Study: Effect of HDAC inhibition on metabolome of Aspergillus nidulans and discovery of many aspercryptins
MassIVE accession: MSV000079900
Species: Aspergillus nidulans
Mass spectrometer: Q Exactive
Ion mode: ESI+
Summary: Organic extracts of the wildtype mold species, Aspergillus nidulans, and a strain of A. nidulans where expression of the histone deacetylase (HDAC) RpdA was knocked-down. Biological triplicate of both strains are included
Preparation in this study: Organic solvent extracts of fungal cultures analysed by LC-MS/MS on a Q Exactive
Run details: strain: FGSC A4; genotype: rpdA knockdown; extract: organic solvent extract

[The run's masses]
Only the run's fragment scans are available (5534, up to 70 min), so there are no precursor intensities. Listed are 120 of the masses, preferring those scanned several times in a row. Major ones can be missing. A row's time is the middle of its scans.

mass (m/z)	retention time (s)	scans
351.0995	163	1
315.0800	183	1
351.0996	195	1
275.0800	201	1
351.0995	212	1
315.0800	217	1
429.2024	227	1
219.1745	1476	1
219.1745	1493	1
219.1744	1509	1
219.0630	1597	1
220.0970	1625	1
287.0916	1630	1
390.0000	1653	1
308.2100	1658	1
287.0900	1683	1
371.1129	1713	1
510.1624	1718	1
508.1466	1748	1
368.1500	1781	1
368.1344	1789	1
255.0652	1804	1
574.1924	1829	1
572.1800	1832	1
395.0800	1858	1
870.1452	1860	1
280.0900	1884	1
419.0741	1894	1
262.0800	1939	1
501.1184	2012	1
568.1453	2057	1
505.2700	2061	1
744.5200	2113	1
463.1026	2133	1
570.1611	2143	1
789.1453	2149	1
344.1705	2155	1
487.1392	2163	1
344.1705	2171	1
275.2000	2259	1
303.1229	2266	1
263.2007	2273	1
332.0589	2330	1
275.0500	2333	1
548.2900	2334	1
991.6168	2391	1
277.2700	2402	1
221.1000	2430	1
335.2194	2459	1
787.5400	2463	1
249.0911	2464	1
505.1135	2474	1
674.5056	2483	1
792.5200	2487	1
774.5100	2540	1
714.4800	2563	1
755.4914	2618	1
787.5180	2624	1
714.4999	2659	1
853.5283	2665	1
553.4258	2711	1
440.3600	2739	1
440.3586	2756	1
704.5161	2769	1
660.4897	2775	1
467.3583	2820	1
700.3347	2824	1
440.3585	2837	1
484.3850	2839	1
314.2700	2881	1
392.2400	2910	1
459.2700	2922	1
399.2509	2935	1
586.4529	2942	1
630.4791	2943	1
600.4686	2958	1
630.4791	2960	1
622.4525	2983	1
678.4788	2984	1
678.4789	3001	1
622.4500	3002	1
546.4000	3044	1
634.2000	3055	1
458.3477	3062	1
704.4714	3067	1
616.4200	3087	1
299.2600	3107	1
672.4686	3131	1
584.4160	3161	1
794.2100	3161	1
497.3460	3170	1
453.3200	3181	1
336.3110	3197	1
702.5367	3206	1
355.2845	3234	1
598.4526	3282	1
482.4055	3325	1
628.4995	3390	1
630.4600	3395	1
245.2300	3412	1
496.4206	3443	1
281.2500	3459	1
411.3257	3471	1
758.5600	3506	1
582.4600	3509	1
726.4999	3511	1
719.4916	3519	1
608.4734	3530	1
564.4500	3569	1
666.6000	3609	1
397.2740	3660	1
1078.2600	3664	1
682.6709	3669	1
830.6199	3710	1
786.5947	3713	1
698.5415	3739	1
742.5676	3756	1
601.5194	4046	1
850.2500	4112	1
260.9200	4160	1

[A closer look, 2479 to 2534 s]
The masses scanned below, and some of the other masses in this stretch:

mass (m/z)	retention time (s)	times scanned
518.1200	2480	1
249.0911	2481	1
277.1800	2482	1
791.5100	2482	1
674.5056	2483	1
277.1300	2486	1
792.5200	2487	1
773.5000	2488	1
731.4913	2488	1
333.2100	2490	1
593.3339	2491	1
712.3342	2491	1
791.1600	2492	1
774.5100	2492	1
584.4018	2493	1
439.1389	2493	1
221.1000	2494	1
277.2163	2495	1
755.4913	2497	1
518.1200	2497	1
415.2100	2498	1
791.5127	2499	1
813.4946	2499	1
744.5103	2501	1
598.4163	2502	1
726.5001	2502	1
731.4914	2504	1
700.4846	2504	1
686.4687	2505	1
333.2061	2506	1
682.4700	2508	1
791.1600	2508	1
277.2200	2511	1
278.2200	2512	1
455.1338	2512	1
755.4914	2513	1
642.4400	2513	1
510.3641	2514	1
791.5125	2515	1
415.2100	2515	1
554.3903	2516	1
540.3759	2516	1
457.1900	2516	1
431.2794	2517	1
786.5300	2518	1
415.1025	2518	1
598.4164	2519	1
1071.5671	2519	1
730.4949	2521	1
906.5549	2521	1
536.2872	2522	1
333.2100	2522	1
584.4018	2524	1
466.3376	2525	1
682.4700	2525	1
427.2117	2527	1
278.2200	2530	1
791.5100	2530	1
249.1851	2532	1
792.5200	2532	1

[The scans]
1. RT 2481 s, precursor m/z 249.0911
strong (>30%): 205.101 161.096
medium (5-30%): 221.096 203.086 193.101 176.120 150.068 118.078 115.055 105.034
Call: The ion is C17H13O2+.

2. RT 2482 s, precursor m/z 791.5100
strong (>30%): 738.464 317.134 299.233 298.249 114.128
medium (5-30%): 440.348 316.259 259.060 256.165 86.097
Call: By mass alone: 114.128 C7H16N+, 86.097 C5H12N+. Possible markers: 86.097 (leucine or isoleucine immonium).

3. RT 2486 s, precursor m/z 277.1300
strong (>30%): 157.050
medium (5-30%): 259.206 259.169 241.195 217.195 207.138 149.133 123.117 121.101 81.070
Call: By mass alone: 123.117 C9H15+, 121.101 C9H13+, 81.070 C6H9+.

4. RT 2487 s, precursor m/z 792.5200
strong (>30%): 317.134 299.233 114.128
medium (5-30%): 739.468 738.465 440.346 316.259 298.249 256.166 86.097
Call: By mass alone: 114.128 C7H16N+, 86.097 C5H12N+. Possible markers: 86.097 (leucine or isoleucine immonium).

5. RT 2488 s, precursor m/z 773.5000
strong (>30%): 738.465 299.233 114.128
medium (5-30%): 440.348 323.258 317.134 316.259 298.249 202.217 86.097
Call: Mass differences fit H2O + NH3 to 738.465. By mass alone: 114.128 C7H16N+, 86.097 C5H12N+.

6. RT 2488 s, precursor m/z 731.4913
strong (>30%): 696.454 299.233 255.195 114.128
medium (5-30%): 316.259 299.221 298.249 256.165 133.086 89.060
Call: Mass differences fit H2O + NH3 to 696.454. By mass alone: 114.128 C7H16N+, 89.060 C4H9O2+. Possible markers: 89.060 (polyethylene glycol unit).

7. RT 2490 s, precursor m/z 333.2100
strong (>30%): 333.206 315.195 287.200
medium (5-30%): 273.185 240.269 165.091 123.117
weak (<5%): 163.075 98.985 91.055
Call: By mass alone: 123.117 C9H15+, 91.055 C7H7+.

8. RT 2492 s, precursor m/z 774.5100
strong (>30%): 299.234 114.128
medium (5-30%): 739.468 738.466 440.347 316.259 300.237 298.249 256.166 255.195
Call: By mass alone: 114.128 C7H16N+.

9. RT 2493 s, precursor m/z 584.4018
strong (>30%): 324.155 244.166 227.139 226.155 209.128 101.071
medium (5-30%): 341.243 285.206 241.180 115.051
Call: Tentatively CCCCCCCCCCCC(O)CC(=O)NC(CC(N)=O)C(=O)NC(CCC(N)=O)C(=O)NC(C=O)CC(C)C or a related isomer (C29H53N5O7, [M+H]+). Likely class: Carboxylic acids and derivatives.
Fragment ions:
- m/z 101.071 C4H9N2O+
- m/z 115.051 C4H7N2O2+
- m/z 209.128 C11H17N2O2+
- m/z 226.155 C11H20N3O2+
- m/z 227.139 C11H19N2O3+
- m/z 241.180 C14H25O3+
- m/z 244.166 C11H22N3O3+
- m/z 285.206 C16H29O4+
- m/z 324.155 C15H22N3O5+
Chance of each structure for C29H53N5O7 [M+H]+:
- CCCCCCCCCCCC(O)CC(=O)NC(CC(N)=O)C(=O)NC(CCC(N)=O)C(=O)NC(C=O)CC(C)C (0.32)
- something else (0.68)

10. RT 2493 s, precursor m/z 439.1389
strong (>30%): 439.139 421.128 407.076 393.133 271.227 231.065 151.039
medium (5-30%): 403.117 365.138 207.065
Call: C24H23O8+; most likely C24H22O8 as [M+H]+. No structure assigned.
Fragment ions:
- m/z 151.039 C8H7O3+
- m/z 207.065 C11H11O4+
- m/z 231.065 C13H11O4+
- m/z 365.138 C22H21O5+ (loss of C2H2O3)
- m/z 393.133 C23H21O6+ (loss of CH2O2)
- m/z 403.117 C24H19O6+ (loss of 2 H2O)
- m/z 421.128 C24H21O7+ (loss of H2O)
- m/z 439.139 C24H23O8+ precursor

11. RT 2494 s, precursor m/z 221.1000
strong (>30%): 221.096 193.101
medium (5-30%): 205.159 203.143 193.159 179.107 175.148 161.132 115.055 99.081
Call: By mass alone: 161.132 C12H17+, 115.055 C9H7+.

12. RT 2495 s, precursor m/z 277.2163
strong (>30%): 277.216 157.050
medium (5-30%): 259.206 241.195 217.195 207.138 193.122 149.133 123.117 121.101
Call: The ion is C18H29O2+. Some main peaks are unassigned, so the spectrum may be mixed.

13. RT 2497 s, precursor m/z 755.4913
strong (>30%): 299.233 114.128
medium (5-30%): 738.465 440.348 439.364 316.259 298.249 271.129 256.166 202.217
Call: Mass differences fit NH3 to 738.465. By mass alone: 114.128 C7H16N+.

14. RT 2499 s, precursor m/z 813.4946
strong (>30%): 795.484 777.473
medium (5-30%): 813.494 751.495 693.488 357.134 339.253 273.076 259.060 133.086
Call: Mass differences fit H2O to 795.484, 2 H2O to 777.473.

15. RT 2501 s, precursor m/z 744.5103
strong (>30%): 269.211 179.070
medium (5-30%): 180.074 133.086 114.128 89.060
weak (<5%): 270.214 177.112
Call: Tentative composition C36H74NO14+.
Fragment ions:
- m/z 89.060 C4H9O2+
- m/z 133.086 C6H13O3+
- m/z 177.112 C8H17O4+
- m/z 179.070 C10H11O3+
- m/z 269.211 C16H29O3+

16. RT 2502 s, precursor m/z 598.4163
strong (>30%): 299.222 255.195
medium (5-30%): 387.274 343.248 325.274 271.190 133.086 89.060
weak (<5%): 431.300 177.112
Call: C29H60NO11+; most likely C29H56O11 as [M+NH4]+. No structure assigned.
Fragment ions:
- m/z 89.060 C4H9O2+
- m/z 133.086 C6H13O3+
- m/z 177.112 C8H17O4+
- m/z 255.195 C15H27O3+
- m/z 271.190 C15H27O4+
- m/z 299.222 C17H31O4+
- m/z 325.274 C20H37O3+
Chance of each structure for C29H56O11 [M+NH4]+:
- O=C(O)CCCCCCCCCCCCCC(=O)OCCOCCOCCOCCOCCOCCOCCO (in silico) (0.09)
- CC(=CCCCCCCCCCOCCOCCOCCOCCOCCOCCOCCOCCO)C(=O)O (in silico) (0.03)
- something else (0.88)

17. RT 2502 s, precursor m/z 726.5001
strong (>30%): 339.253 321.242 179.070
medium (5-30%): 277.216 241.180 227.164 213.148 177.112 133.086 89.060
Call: C36H72NO13+; most likely C36H68O13 as [M+NH4]+. No structure assigned.
Fragment ions:
- m/z 89.060 C4H9O2+
- m/z 133.086 C6H13O3+
- m/z 177.112 C8H17O4+
- m/z 179.070 C10H11O3+
- m/z 213.148 C12H21O3+
- m/z 227.164 C13H23O3+
- m/z 241.180 C14H25O3+
- m/z 277.216 C18H29O2+
- m/z 321.242 C20H33O3+
- m/z 339.253 C20H35O4+

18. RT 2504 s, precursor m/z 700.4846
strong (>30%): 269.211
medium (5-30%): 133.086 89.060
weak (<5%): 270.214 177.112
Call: Tentative composition C34H70NO13+.
Fragment ions:
- m/z 89.060 C4H9O2+
- m/z 133.086 C6H13O3+
- m/z 269.211 C16H29O3+

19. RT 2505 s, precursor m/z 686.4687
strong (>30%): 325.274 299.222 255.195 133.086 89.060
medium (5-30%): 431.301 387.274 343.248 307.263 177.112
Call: C33H68NO13+; most likely C33H64O13 as [M+NH4]+. No structure assigned.
Fragment ions:
- m/z 89.060 C4H9O2+
- m/z 133.086 C6H13O3+
- m/z 177.112 C8H17O4+
- m/z 255.195 C15H27O3+
- m/z 299.222 C17H31O4+
- m/z 307.263 C20H35O2+
- m/z 325.274 C20H37O3+
- m/z 343.248 C19H35O5+

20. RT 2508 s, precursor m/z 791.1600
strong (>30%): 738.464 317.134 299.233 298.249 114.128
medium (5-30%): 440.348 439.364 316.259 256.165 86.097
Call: By mass alone: 114.128 C7H16N+, 86.097 C5H12N+. Possible markers: 86.097 (leucine or isoleucine immonium).

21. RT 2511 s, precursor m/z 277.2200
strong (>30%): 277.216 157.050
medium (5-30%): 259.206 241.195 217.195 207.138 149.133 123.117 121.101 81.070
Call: Unknown.

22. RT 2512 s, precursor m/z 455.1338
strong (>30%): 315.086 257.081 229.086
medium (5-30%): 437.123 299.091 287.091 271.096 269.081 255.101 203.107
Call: The ion is C24H23O9+.
Fragment ions:
- m/z 203.107 C13H15O2+
- m/z 229.086 C14H13O3+
- m/z 255.101 C16H15O3+
- m/z 257.081 C15H13O4+ (loss of C9H10O5)
- m/z 269.081 C16H13O4+ (loss of C8H10O5)
- m/z 271.096 C16H15O4+ (loss of C8H8O5)
- m/z 287.091 C16H15O5+ (loss of C8H8O4)
- m/z 299.091 C17H15O5+ (loss of C7H8O4)
- m/z 315.086 C17H15O6+ (loss of C7H8O3)
- m/z 437.123 C24H21O8+ (loss of H2O)

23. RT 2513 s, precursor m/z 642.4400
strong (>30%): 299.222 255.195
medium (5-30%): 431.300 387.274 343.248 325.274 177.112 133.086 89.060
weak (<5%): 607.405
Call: C31H64NO12+; most likely C31H60O12 as [M+NH4]+. No structure assigned.
Fragment ions:
- m/z 89.060 C4H9O2+
- m/z 133.086 C6H13O3+
- m/z 177.112 C8H17O4+
- m/z 255.195 C15H27O3+
- m/z 299.222 C17H31O4+
- m/z 325.274 C20H37O3+
- m/z 343.248 C19H35O5+
- m/z 607.405 C31H59O11+ (loss of H2O + NH3)

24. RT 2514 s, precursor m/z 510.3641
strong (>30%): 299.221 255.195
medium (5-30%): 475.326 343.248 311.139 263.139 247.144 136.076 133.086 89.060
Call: C25H52NO9+; most likely C25H48O9 as [M+NH4]+. No structure assigned.
Fragment ions:
- m/z 89.060 C4H9O2+
- m/z 133.086 C6H13O3+
- m/z 255.195 C15H27O3+
- m/z 475.326 C25H47O8+ (loss of H2O + NH3)

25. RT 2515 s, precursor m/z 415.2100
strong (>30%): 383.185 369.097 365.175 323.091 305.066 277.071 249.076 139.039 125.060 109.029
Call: Likely metal adduct ion.

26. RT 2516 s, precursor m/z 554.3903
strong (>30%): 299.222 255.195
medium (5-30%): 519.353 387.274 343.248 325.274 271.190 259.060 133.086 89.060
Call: C27H56NO10+; most likely C27H52O10 as [M+NH4]+. No structure assigned.
Fragment ions:
- m/z 89.060 C4H9O2+
- m/z 133.086 C6H13O3+
- m/z 255.195 C15H27O3+
- m/z 271.190 C15H27O4+
- m/z 299.222 C17H31O4+
- m/z 519.353 C27H51O9+ (loss of H2O + NH3)

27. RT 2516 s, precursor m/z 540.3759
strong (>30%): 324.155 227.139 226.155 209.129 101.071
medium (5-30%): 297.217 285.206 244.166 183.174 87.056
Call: Tentatively CCCCCCCCCCCC(=O)NC(CC(N)=O)C(=O)NC(CCC(N)=O)C(=O)NC(C=O)CC(C)C or a related isomer (C27H49N5O6, [M+H]+).
Fragment ions:
- m/z 87.056 C3H7N2O+
- m/z 101.071 C4H9N2O+
- m/z 183.174 C12H23O+
- m/z 209.129 C11H17N2O2+
- m/z 226.155 C11H20N3O2+
- m/z 227.139 C11H19N2O3+
- m/z 244.166 C11H22N3O3+
- m/z 285.206 C16H29O4+
- m/z 297.217 C16H29N2O3+
- m/z 324.155 C15H22N3O5+

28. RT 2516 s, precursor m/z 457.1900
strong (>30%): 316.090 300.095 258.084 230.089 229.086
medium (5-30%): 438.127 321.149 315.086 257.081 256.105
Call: Likely metal adduct ion.

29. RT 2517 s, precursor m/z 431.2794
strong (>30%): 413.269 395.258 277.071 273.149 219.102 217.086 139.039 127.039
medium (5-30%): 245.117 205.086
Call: The ion is C26H39O5+.
Fragment ions:
- m/z 127.039 C6H7O3+
- m/z 139.039 C7H7O3+
- m/z 205.086 C12H13O3+
- m/z 217.086 C13H13O3+
- m/z 219.102 C13H15O3+
- m/z 245.117 C15H17O3+ (loss of C11H22O2)
- m/z 273.149 C17H21O3+ (loss of C9H18O2)
- m/z 395.258 C26H35O3+ (loss of 2 H2O)
- m/z 413.269 C26H37O4+ (loss of H2O)

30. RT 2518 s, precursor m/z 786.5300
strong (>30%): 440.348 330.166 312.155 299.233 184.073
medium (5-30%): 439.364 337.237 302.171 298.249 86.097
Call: By mass alone: 86.097 C5H12N+.

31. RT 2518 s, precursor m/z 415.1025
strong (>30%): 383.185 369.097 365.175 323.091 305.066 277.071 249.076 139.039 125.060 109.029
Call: The ion is C21H19O9+.
Fragment ions:
- m/z 109.029 C6H5O2+
- m/z 125.060 C7H9O2+
- m/z 139.039 C7H7O3+
- m/z 249.076 C13H13O5+ (loss of C8H6O4)
- m/z 277.071 C14H13O6+ (loss of C7H6O3)
- m/z 305.066 C15H13O7+ (loss of C6H6O2)
- m/z 323.091 C19H15O5+ (loss of C2H4O4)
- m/z 369.097 C20H17O7+ (loss of CH2O2)

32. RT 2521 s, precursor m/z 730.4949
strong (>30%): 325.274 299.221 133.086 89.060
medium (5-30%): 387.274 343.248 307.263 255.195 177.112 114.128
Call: C35H72NO14+; most likely C35H68O14 as [M+NH4]+. No structure assigned.
Fragment ions:
- m/z 89.060 C4H9O2+
- m/z 133.086 C6H13O3+
- m/z 177.112 C8H17O4+
- m/z 255.195 C15H27O3+
- m/z 299.221 C17H31O4+
- m/z 307.263 C20H35O2+
- m/z 325.274 C20H37O3+
- m/z 343.248 C19H35O5+
- m/z 387.274 C21H39O6+

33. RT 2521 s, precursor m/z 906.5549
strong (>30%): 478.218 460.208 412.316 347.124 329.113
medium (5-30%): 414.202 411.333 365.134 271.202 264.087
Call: Not annotated.

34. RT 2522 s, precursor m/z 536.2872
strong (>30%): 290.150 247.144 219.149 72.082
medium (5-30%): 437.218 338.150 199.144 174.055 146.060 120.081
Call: C29H38N5O5+; most likely C29H37N5O5 as [M+H]+. No structure assigned.
Fragment ions:
- m/z 72.082 C4H10N+
- m/z 120.081 C8H10N+
- m/z 146.060 C9H8NO+
- m/z 174.055 C10H8NO2+
- m/z 199.144 C10H19N2O2+
- m/z 219.149 C13H19N2O+
- m/z 247.144 C14H19N2O2+
- m/z 290.150 C15H20N3O3+
- m/z 338.150 C19H20N3O3+ (loss of C10H18N2O2)
- m/z 437.218 C24H29N4O4+ (loss of C5H9NO)

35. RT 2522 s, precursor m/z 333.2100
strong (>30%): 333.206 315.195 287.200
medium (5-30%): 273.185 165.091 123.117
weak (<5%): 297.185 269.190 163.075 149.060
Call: By mass alone: 123.117 C9H15+.

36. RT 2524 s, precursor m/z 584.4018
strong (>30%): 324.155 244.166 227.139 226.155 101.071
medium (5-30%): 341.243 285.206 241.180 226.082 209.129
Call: Tentatively CCCCCCCCCCCC(O)CC(=O)NC(CC(N)=O)C(=O)NC(CCC(N)=O)C(=O)NC(C=O)CC(C)C or a related isomer (C29H53N5O7, [M+H]+).
Fragment ions:
- m/z 101.071 C4H9N2O+
- m/z 209.129 C11H17N2O2+
- m/z 226.082 C9H12N3O4+
- m/z 226.155 C11H20N3O2+
- m/z 227.139 C11H19N2O3+
- m/z 241.180 C14H25O3+
- m/z 244.166 C11H22N3O3+
- m/z 285.206 C16H29O4+
- m/z 324.155 C15H22N3O5+
Chance of each structure for C29H53N5O7 [M+H]+:
- CCCCCCCCCCCC(O)CC(=O)NC(CC(N)=O)C(=O)NC(CCC(N)=O)C(=O)NC(C=O)CC(C)C (0.32)
- something else (0.68)

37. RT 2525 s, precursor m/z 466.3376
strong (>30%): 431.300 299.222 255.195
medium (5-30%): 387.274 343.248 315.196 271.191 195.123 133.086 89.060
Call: Tentative formulas, best first: C23H48NO8+ 0.42. Mass differences fit H2O + NH3 to 431.300. By mass alone: 89.060 C4H9O2+.

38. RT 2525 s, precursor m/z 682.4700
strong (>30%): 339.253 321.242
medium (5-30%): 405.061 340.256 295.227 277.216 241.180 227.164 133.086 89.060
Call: C34H68NO12+; most likely C34H64O12 as [M+NH4]+. No structure assigned.
Fragment ions:
- m/z 89.060 C4H9O2+
- m/z 133.086 C6H13O3+
- m/z 227.164 C13H23O3+
- m/z 241.180 C14H25O3+
- m/z 277.216 C18H29O2+
- m/z 295.227 C18H31O3+
- m/z 321.242 C20H33O3+
- m/z 339.253 C20H35O4+

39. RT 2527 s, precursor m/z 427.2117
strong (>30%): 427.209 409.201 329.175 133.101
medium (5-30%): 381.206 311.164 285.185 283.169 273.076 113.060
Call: The ion is C25H31O6+.
Fragment ions:
- m/z 113.060 C6H9O2+
- m/z 133.101 C10H13+
- m/z 273.076 C15H13O5+ (loss of C10H18O)
- m/z 283.169 C19H23O2+ (loss of C6H8O4)
- m/z 285.185 C19H25O2+ (loss of C6H6O4)
- m/z 311.164 C20H23O3+ (loss of C5H8O3)
- m/z 329.175 C20H25O4+ (loss of C5H6O2)
- m/z 381.206 C24H29O4+ (loss of CH2O2)
- m/z 409.201 C25H29O5+ (loss of H2O)
- m/z 427.209 C25H31O6+ precursor

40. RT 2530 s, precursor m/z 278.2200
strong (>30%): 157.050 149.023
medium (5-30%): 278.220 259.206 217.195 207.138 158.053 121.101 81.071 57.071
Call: By mass alone: 81.071 C6H9+, 57.071 C4H9+.

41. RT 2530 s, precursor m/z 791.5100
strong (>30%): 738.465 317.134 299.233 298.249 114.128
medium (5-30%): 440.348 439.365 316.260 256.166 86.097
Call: By mass alone: 114.128 C7H16N+, 86.097 C5H12N+. Possible markers: 86.097 (leucine or isoleucine immonium).

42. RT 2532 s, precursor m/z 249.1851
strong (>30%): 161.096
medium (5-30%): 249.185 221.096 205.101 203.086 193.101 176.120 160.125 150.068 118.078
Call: C16H25O2+; most likely C16H24O2 as [M+H]+. No structure assigned.
Fragment ions:
- m/z 118.078 C9H10+•
- m/z 150.068 C9H10O2+•
- m/z 160.125 C12H16+•
- m/z 161.096 C11H13O+ (loss of C5H12O)
- m/z 176.120 C12H16O+•
- m/z 249.185 C16H25O2+ precursor

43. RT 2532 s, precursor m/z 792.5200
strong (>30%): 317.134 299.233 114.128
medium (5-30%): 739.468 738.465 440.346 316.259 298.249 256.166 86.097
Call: By mass alone: 114.128 C7H16N+, 86.097 C5H12N+. Possible markers: 86.097 (leucine or isoleucine immonium).

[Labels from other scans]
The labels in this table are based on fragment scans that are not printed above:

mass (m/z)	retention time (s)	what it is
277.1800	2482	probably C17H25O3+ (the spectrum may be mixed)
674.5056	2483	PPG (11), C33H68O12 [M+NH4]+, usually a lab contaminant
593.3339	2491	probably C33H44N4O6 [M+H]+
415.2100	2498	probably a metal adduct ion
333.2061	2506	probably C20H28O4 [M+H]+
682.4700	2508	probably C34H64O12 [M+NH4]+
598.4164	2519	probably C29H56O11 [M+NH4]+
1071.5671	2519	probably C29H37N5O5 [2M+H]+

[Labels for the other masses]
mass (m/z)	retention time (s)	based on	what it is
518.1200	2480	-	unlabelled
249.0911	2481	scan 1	probably C17H13O2+
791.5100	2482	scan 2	unlabelled
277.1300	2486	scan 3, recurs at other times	unlabelled (perhaps background, or a peak's tail)
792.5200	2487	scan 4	unlabelled
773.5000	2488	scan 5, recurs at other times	unlabelled (perhaps background, or a peak's tail)
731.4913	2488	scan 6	unlabelled
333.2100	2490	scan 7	unlabelled
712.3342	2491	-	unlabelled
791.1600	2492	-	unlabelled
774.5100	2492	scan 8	unlabelled
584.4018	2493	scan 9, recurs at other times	tentatively CCCCCCCCCCCC(O)CC(=O)NC(CC(N)=O)C(=O)NC(CCC(N)=O)C(=O)NC(C=O)CC(C)C or an isomer, C29H53N5O7 [M+H]+ (perhaps background, or a peak's tail)
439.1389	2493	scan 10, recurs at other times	probably C24H22O8 [M+H]+ (perhaps background, or a peak's tail)
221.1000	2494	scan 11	unlabelled
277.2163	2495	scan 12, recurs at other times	probably C18H29O2+ (the spectrum may be mixed) (perhaps background, or a peak's tail)
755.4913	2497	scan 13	unlabelled
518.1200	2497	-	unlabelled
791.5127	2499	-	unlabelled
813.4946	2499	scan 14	unlabelled
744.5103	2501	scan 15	tentatively C36H74NO14+
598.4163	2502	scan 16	probably C29H56O11 [M+NH4]+
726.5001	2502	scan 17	probably C36H68O13 [M+NH4]+
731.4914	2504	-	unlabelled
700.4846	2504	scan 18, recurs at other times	tentatively C34H70NO13+ (perhaps background, or a peak's tail)
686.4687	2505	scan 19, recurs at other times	probably C33H64O13 [M+NH4]+ (perhaps background, or a peak's tail)
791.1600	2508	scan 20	unlabelled
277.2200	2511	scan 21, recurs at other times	unlabelled (perhaps background, or a peak's tail)
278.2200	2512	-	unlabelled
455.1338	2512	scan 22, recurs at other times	C24H23O9+ (perhaps background, or a peak's tail)
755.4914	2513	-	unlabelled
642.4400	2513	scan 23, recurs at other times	probably C31H60O12 [M+NH4]+ (perhaps background, or a peak's tail)
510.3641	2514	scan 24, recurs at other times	probably C25H48O9 [M+NH4]+ (perhaps background, or a peak's tail)
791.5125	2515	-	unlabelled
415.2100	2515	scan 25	probably a metal adduct ion
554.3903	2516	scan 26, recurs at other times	probably C27H52O10 [M+NH4]+ (perhaps background, or a peak's tail)
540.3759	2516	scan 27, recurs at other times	tentatively CCCCCCCCCCCC(=O)NC(CC(N)=O)C(=O)NC(CCC(N)=O)C(=O)NC(C=O)CC(C)C or an isomer, C27H49N5O6 [M+H]+ (perhaps background, or a peak's tail)
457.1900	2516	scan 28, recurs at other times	probably a metal adduct ion (perhaps background, or a peak's tail)
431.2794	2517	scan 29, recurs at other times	C26H39O5+ (perhaps background, or a peak's tail)
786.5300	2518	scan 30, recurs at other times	unlabelled (perhaps background, or a peak's tail)
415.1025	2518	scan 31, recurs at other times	C21H19O9+ (perhaps background, or a peak's tail)
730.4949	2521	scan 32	probably C35H68O14 [M+NH4]+
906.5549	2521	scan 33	unlabelled
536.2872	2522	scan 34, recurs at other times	probably C29H37N5O5 [M+H]+ (perhaps background, or a peak's tail)
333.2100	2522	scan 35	unlabelled
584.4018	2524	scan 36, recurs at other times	tentatively CCCCCCCCCCCC(O)CC(=O)NC(CC(N)=O)C(=O)NC(CCC(N)=O)C(=O)NC(C=O)CC(C)C or an isomer, C29H53N5O7 [M+H]+ (perhaps background, or a peak's tail)
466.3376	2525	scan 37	unlabelled
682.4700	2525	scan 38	probably C34H64O12 [M+NH4]+
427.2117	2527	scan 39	C25H31O6+
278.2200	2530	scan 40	unlabelled
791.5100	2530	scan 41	unlabelled
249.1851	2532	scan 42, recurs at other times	probably C16H24O2 [M+H]+ (perhaps background, or a peak's tail)
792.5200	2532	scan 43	unlabelled